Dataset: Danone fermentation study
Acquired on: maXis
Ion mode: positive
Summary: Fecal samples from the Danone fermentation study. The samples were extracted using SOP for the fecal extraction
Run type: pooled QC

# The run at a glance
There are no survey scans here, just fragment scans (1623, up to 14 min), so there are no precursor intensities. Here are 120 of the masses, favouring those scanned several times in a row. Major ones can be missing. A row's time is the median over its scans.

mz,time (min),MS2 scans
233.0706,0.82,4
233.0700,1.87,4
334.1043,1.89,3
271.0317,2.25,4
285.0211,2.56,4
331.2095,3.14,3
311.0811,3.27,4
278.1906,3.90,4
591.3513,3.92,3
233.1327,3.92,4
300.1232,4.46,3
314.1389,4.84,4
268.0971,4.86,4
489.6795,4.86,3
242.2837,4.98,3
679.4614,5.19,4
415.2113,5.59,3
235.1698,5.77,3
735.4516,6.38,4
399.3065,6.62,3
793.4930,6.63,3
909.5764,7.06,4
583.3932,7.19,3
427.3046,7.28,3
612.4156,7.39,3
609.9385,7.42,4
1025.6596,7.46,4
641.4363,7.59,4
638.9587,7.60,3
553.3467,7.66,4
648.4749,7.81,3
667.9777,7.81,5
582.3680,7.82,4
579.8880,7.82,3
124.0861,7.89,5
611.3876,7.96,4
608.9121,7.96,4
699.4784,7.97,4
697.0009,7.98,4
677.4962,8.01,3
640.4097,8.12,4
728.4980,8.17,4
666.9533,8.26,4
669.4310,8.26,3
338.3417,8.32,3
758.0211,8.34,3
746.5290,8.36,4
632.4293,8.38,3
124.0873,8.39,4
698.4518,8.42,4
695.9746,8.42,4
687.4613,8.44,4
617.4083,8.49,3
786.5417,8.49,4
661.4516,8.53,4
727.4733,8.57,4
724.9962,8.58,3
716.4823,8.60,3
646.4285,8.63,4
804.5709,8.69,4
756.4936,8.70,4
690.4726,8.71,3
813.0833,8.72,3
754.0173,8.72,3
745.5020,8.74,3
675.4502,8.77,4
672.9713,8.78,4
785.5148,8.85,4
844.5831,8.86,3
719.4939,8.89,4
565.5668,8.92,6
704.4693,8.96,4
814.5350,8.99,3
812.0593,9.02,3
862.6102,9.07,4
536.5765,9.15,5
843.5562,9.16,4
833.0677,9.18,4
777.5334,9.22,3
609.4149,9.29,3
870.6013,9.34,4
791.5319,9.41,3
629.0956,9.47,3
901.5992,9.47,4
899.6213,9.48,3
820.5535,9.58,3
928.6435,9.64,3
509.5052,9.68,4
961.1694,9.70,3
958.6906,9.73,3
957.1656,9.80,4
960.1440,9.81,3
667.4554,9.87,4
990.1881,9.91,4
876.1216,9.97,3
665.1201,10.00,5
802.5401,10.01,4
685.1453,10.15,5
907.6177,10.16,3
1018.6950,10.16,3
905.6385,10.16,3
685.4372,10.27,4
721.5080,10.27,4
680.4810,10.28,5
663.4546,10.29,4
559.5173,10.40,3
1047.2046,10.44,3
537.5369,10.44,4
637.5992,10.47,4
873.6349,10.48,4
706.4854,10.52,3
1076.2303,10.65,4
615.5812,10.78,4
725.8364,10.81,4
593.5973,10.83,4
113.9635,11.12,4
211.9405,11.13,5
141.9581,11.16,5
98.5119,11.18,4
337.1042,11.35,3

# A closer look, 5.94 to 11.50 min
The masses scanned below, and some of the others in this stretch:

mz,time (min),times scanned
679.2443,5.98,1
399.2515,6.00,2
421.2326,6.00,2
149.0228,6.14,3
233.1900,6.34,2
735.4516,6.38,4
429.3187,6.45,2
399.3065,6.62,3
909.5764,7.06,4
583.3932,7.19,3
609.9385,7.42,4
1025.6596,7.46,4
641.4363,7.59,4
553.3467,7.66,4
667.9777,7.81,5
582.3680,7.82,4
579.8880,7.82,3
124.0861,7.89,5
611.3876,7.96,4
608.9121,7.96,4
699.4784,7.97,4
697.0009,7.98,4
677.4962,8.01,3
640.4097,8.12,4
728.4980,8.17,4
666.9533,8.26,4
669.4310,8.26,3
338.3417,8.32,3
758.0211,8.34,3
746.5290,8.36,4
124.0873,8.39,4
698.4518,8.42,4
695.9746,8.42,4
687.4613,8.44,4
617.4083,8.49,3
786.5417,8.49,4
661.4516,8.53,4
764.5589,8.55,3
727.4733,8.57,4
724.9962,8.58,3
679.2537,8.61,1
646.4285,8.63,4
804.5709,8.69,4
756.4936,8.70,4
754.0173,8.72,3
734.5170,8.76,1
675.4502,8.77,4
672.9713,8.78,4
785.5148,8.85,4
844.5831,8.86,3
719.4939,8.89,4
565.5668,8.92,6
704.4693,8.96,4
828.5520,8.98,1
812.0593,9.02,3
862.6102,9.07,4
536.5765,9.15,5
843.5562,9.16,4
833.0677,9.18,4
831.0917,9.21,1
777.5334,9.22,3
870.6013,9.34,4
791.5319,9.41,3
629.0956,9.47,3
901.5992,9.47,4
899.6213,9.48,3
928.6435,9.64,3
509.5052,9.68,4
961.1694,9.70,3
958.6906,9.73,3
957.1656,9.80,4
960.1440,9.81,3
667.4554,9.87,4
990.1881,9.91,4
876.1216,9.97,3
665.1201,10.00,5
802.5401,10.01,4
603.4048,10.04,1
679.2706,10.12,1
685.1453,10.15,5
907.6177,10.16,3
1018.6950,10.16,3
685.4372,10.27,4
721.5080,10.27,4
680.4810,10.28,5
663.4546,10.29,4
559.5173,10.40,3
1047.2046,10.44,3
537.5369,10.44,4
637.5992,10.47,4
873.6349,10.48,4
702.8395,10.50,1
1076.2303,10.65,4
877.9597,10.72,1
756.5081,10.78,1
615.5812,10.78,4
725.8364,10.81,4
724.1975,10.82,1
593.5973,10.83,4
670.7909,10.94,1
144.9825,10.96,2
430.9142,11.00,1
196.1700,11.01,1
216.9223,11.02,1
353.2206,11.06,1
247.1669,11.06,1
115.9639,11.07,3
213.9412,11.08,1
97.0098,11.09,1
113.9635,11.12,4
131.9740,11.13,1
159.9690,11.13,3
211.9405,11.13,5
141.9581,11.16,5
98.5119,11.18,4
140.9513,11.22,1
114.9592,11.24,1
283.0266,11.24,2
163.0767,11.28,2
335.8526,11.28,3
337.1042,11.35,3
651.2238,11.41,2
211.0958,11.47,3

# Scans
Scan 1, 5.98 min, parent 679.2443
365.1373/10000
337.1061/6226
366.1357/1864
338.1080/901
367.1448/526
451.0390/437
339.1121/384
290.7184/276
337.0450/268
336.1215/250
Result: No confident match or formula.

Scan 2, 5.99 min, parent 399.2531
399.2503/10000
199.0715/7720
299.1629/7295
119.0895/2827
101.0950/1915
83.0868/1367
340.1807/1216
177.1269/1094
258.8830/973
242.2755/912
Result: Ion formula C18H40O7P+; adduct and structure open. This scan alone may not settle the call.

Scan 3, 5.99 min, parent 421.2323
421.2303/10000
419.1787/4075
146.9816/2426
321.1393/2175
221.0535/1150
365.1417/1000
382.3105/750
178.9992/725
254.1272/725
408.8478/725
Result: Ion formula C18H39NaO7P+; adduct and structure open.

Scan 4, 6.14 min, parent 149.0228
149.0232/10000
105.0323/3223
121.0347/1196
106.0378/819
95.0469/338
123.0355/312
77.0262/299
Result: Ion formula C8H5O3+; adduct and structure open. This scan alone may not settle the call.

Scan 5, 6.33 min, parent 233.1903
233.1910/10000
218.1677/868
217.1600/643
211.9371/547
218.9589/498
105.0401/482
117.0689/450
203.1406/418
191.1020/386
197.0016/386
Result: Tentative composition C16H25O+. This scan alone may not settle the call.

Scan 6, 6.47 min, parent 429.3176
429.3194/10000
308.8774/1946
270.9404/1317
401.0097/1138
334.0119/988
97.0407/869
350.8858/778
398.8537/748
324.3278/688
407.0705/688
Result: Tentative composition C22H46NaO6+. This scan alone may not settle the call.

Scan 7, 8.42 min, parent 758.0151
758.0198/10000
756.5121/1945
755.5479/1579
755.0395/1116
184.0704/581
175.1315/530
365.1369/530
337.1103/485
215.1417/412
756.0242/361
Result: No annotation.

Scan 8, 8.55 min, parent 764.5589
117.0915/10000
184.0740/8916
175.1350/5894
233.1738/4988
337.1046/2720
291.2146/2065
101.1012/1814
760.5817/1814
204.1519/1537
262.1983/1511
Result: Level 3: PC O-36:6 | C44H78NO7P | [M+H]+.
Peak assignments: 117.0915: C6H13O2+; 175.1350: C12H17N+•; 184.0740: C5H15NO4P+; 233.1738: C12H25O4+

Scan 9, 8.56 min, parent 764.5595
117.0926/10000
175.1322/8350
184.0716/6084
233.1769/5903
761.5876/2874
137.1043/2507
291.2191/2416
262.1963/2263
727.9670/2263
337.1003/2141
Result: Lipid: PC O-36:6 (C44H78NO7P, [M+H]+).
Peak assignments: 175.1322: C9H19O3+; 233.1769: C15H23NO+•; 291.2191: C18H29NO2+•

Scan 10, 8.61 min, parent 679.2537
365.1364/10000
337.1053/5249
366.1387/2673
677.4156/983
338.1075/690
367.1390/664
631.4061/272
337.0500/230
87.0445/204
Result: Ranked ion formulas (unconfirmed): C40H39O10+, score 0.45.

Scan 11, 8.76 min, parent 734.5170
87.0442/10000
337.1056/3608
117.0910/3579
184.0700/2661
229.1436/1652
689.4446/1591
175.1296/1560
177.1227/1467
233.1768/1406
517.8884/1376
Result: Fragments with one fitting formula: 117.0910 C6H13O2+, 87.0442 C4H7O2+.

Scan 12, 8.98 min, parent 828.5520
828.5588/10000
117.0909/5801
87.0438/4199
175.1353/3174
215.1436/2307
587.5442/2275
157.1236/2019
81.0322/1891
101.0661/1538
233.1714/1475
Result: Fragments with one fitting formula: 87.0438 C4H7O2+.

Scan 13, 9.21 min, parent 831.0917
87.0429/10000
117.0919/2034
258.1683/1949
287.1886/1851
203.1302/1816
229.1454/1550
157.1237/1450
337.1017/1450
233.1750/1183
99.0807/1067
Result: Fragments with one fitting formula: 99.0807 C6H11O+.

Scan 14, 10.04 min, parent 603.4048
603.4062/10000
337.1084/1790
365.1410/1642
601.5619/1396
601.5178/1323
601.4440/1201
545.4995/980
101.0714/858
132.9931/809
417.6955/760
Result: Fragments with one fitting formula: 101.0714 C4H9N2O+.

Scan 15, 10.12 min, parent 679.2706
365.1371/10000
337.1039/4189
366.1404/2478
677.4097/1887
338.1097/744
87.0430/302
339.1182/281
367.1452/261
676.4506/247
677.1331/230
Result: Ranked ion formulas (unconfirmed): C35H44NaO12+, score 0.10.

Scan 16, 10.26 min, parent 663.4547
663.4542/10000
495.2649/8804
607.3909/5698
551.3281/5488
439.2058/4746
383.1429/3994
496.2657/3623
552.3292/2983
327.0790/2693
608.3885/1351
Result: Putatively Tris(2,4-di-tert-butylphenyl)phosphate (C42H63O4P, [M+H]+): CC(C)(C)c1ccc(OP(=O)(Oc2ccc(C(C)(C)C)cc2C(C)(C)C)Oc2ccc(C(C)(C)C)cc2C(C)(C)C)c(C(C)(C)C)c1. Class: Organic acids and derivatives > Organic phosphoric acids and derivatives.
Peak assignments: 495.2649: C30H40O4P+ (loss of C12H24); 551.3281: C34H48O4P+ (loss of C8H16); 607.3909: C38H56O4P+ (loss of C4H8); 663.4542: precursor

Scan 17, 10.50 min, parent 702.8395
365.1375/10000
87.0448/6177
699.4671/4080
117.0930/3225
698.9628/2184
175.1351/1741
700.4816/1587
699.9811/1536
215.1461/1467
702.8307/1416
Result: Fragments with one fitting formula: 87.0448 C4H7O2+.

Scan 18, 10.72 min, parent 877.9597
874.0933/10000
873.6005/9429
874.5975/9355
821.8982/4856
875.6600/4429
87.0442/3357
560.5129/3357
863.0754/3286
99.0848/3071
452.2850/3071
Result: Precursor loses C4H8 to 821.8982. Fragments with one fitting formula: 87.0442 C4H7O2+.

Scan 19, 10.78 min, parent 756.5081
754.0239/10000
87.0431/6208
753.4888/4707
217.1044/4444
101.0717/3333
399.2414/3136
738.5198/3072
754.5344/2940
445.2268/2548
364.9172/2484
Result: Fragments with one fitting formula: 101.0717 C4H9N2O+, 87.0431 C4H7O2+.

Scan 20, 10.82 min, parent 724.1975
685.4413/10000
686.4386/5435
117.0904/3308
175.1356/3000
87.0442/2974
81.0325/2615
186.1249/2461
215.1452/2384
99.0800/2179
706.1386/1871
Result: Fragments with one fitting formula: 87.0442 C4H7O2+.

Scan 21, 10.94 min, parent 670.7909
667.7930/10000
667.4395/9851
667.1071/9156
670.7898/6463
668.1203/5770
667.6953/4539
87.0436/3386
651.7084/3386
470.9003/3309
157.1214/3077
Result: Fragments with one fitting formula: 87.0436 C4H7O2+.

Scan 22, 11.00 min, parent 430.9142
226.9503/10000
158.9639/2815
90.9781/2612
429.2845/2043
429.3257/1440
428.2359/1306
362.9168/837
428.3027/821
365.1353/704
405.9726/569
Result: Likely salt cluster ion.

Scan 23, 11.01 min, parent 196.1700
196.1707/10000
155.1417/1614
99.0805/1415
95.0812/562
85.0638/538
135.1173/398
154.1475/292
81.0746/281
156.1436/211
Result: Tentative composition C12H22NO+. This scan alone may not settle the call.

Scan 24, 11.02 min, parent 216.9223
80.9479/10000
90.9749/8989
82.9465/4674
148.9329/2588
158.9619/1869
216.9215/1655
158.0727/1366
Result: Probably not a sample metabolite as such: salt cluster ion, C2H2O4ClNa4+.

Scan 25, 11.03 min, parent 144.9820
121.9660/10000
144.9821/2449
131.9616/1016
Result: Likely inorganic or metal-containing ion.

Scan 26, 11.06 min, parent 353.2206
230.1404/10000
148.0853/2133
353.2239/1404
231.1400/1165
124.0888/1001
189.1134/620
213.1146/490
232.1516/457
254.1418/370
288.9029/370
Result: Ranked ion formulas (unconfirmed): C22H29N2O2+, score 0.12.

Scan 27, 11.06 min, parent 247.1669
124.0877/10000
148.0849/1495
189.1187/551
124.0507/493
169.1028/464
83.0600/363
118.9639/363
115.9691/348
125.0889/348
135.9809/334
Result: Ion formula C12H19N6+; adduct and structure open. This scan alone may not settle the call.
Peak assignments: 124.0877: C6H10N3+ (loss of C6H9N3)

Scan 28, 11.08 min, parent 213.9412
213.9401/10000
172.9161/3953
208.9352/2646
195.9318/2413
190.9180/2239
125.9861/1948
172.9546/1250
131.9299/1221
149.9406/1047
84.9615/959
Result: Likely inorganic or metal-containing ion.

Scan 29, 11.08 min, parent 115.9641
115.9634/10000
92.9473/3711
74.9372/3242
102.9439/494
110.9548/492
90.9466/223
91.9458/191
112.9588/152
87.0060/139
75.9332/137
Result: Likely inorganic or metal-containing ion.

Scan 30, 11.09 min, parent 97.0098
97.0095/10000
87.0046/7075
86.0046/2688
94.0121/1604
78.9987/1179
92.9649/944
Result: Tentative composition C2H3F2O2+.

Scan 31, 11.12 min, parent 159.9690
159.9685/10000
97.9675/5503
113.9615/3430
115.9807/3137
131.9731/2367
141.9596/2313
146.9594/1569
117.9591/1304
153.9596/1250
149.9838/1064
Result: Likely inorganic or metal-containing ion.

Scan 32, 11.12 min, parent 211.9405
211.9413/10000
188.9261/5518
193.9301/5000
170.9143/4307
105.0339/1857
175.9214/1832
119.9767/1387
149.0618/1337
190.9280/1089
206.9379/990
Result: Likely inorganic or metal-containing ion.

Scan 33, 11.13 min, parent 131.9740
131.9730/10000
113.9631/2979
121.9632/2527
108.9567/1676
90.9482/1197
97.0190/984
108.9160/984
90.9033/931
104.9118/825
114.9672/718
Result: Likely inorganic or metal-containing ion.

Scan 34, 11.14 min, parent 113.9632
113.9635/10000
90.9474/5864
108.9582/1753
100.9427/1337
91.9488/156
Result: Probably not a sample metabolite as such: iron adduct ion, FeC2H4NO+. This scan alone may not settle the call.

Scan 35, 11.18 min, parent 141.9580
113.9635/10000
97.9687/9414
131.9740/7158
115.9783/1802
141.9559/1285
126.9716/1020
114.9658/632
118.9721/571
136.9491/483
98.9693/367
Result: Likely inorganic or metal-containing ion.

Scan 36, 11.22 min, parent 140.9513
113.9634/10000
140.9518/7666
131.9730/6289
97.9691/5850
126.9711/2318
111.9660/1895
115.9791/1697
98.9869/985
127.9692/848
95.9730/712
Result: Likely inorganic or metal-containing ion.

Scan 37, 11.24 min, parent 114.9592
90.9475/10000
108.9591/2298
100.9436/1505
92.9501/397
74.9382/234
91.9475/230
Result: Likely inorganic or metal-containing ion.

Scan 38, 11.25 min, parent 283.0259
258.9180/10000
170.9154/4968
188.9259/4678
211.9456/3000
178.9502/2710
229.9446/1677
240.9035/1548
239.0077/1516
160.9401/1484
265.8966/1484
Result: Likely inorganic or metal-containing ion.

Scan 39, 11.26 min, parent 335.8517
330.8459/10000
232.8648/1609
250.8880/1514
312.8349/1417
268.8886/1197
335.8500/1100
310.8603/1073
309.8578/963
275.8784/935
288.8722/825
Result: Likely inorganic or metal-containing ion.

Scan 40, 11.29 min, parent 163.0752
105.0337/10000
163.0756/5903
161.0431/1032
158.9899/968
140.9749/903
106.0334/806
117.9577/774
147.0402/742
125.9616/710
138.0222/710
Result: Ion C10H11O2+, likely [M+H]+ of C10H10O2; structure open.
Ranked candidates for C10H10O2 [M+H]+: 3-methyl-2,4-benzodioxepine, CC1OC=c2ccccc2=CO1, p=0.39; 1-(7-methoxycyclohepta-1,3,4,6-tetraen-1-yl)ethanone, COC1=CC=C=CC=C1C(C)=O, p=0.11; Benzoylacetone, CC(=O)CC(=O)c1ccccc1, p=0.10; Allyl benzoate, C=CCOC(=O)c1ccccc1, p=0.08; none of these, p=0.32
Peak assignments: 105.0337: C7H5O+ (loss of C3H6O); 163.0756: precursor

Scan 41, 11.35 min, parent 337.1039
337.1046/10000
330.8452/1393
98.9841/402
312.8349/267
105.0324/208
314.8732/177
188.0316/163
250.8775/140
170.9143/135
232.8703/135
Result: Tentative composition C18H18NaO5+. Another ion of the same compound would help confirm this.

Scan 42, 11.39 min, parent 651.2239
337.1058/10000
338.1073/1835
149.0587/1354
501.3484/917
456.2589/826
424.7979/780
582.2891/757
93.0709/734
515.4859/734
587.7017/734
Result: Tentative composition C36H36NaO10+. This scan alone may not settle the call.
Peak assignments: 149.0587: C9H9O2+

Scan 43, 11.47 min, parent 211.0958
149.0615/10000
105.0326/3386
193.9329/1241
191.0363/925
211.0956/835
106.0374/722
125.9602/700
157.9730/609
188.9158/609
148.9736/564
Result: Ion formula C11H15O4+; adduct and structure open. This scan alone may not settle the call. Much of the strong signal is not assigned to this ion.

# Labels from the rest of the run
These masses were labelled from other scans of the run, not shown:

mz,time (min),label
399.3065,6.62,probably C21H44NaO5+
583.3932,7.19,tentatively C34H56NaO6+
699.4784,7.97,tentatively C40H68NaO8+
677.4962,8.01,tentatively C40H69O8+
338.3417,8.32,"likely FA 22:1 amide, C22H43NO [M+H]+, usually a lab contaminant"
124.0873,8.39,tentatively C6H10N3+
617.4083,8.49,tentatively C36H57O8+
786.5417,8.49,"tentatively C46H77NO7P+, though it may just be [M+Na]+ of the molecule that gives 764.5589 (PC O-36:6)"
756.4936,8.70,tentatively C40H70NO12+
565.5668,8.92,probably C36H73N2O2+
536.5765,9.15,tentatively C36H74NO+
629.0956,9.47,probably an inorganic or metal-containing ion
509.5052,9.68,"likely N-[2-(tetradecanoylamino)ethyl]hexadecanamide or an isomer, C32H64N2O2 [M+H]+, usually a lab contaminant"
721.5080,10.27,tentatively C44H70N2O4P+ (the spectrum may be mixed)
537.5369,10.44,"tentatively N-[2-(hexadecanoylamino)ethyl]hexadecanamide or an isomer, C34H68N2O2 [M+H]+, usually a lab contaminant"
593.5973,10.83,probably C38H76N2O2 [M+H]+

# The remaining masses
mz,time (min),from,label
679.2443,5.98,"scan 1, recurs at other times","unknown (perhaps background, or a peak's tail)"
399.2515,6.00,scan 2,probably C18H40O7P+
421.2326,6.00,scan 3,probably C18H39NaO7P+
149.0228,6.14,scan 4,probably C8H5O3+
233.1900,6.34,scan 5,tentatively C16H25O+
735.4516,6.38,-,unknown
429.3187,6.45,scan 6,tentatively C22H46NaO6+
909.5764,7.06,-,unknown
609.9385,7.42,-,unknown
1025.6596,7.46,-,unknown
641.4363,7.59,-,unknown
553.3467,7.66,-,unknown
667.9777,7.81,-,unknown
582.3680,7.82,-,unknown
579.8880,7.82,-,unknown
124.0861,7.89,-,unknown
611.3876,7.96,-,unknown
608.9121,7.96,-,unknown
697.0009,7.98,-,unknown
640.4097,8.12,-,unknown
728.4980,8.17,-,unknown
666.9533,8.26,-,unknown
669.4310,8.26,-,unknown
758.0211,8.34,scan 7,unknown
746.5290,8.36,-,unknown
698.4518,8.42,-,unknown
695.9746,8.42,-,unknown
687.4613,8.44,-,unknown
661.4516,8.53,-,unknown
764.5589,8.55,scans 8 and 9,"PC O-36:6, C44H78NO7P [M+H]+"
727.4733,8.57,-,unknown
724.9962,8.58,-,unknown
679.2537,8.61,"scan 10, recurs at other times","unknown (perhaps background, or a peak's tail)"
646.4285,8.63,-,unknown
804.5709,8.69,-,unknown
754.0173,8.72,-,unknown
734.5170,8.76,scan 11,unknown
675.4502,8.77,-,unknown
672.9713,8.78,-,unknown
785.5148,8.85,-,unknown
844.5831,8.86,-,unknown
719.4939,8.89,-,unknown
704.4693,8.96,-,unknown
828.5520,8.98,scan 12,unknown
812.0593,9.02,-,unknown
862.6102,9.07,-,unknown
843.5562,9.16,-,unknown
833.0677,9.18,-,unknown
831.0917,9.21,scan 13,unknown
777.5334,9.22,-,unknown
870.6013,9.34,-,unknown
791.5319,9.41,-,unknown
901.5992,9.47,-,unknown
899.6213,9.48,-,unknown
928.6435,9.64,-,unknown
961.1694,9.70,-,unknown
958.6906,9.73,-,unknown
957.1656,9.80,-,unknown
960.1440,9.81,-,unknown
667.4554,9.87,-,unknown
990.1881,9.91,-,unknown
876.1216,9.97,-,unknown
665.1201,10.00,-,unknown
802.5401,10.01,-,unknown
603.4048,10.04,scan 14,unknown
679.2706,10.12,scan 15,unknown
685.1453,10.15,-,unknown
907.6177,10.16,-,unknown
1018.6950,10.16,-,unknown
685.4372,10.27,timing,"probably [M+Na]+ of the molecule that gives 663.4546 (putatively Tris(2,4-di-tert-butylphenyl)phosphate), usually a lab contaminant"
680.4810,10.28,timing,"probably [M+NH4]+ of the molecule that gives 663.4546 (putatively Tris(2,4-di-tert-butylphenyl)phosphate), usually a lab contaminant"
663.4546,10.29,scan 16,"putatively Tris(2,4-di-tert-butylphenyl)phosphate, C42H63O4P [M+H]+, usually a lab contaminant"
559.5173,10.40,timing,"probably [M+Na]+ of the molecule that gives 537.5369 (tentatively N-[2-(hexadecanoylamino)ethyl]hexadecanamide or an isomer), usually a lab contaminant"
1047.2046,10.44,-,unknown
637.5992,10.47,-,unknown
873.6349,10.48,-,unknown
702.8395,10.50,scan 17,unknown
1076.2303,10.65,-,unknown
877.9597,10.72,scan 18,unknown
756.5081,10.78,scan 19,unknown
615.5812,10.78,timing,probably [M+Na]+ of the molecule that gives 593.5973 (C38H76N2O2)
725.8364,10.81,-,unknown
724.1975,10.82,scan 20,unknown
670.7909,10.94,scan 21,unknown
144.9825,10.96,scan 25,probably an inorganic or metal-containing ion
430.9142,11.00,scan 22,probably a salt cluster ion
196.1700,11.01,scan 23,tentatively C12H22NO+
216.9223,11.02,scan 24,probably a salt cluster ion
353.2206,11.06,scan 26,unknown
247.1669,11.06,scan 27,probably C12H19N6+
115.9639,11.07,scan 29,probably an inorganic or metal-containing ion
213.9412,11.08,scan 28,probably an inorganic or metal-containing ion
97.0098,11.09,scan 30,tentatively C2H3F2O2+
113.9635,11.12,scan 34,probably an iron adduct ion
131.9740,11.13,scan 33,probably an inorganic or metal-containing ion
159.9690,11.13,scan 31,probably an inorganic or metal-containing ion
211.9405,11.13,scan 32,probably an inorganic or metal-containing ion
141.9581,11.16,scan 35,probably an inorganic or metal-containing ion
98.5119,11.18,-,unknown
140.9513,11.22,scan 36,probably an inorganic or metal-containing ion
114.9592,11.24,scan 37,probably an inorganic or metal-containing ion
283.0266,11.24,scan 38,probably an inorganic or metal-containing ion
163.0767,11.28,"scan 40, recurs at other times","probably C10H10O2 [M+H]+ (perhaps background, or a peak's tail)"
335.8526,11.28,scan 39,probably an inorganic or metal-containing ion
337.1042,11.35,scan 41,tentatively C18H18NaO5+
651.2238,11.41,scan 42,tentatively C36H36NaO10+
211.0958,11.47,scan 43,probably C11H15O4+ (the spectrum may be mixed)

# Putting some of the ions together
- At 10.29 min, 3 masses probably come from one molecule, putatively Tris(2,4-di-tert-butylphenyl)phosphate (C42H63O4P), usually a lab contaminant: 663.4546 [M+H]+, 685.4372 [M+Na]+ and 680.4810 [M+NH4]+.
- At 10.44 min, 2 masses probably come from one molecule, tentatively N-[2-(hexadecanoylamino)ethyl]hexadecanamide or an isomer (C34H68N2O2), usually a lab contaminant: 537.5369 [M+H]+ and 559.5173 [M+Na]+.
- At 10.83 min, 2 masses probably come from one molecule, C38H76N2O2: 593.5973 [M+H]+ and 615.5812 [M+Na]+.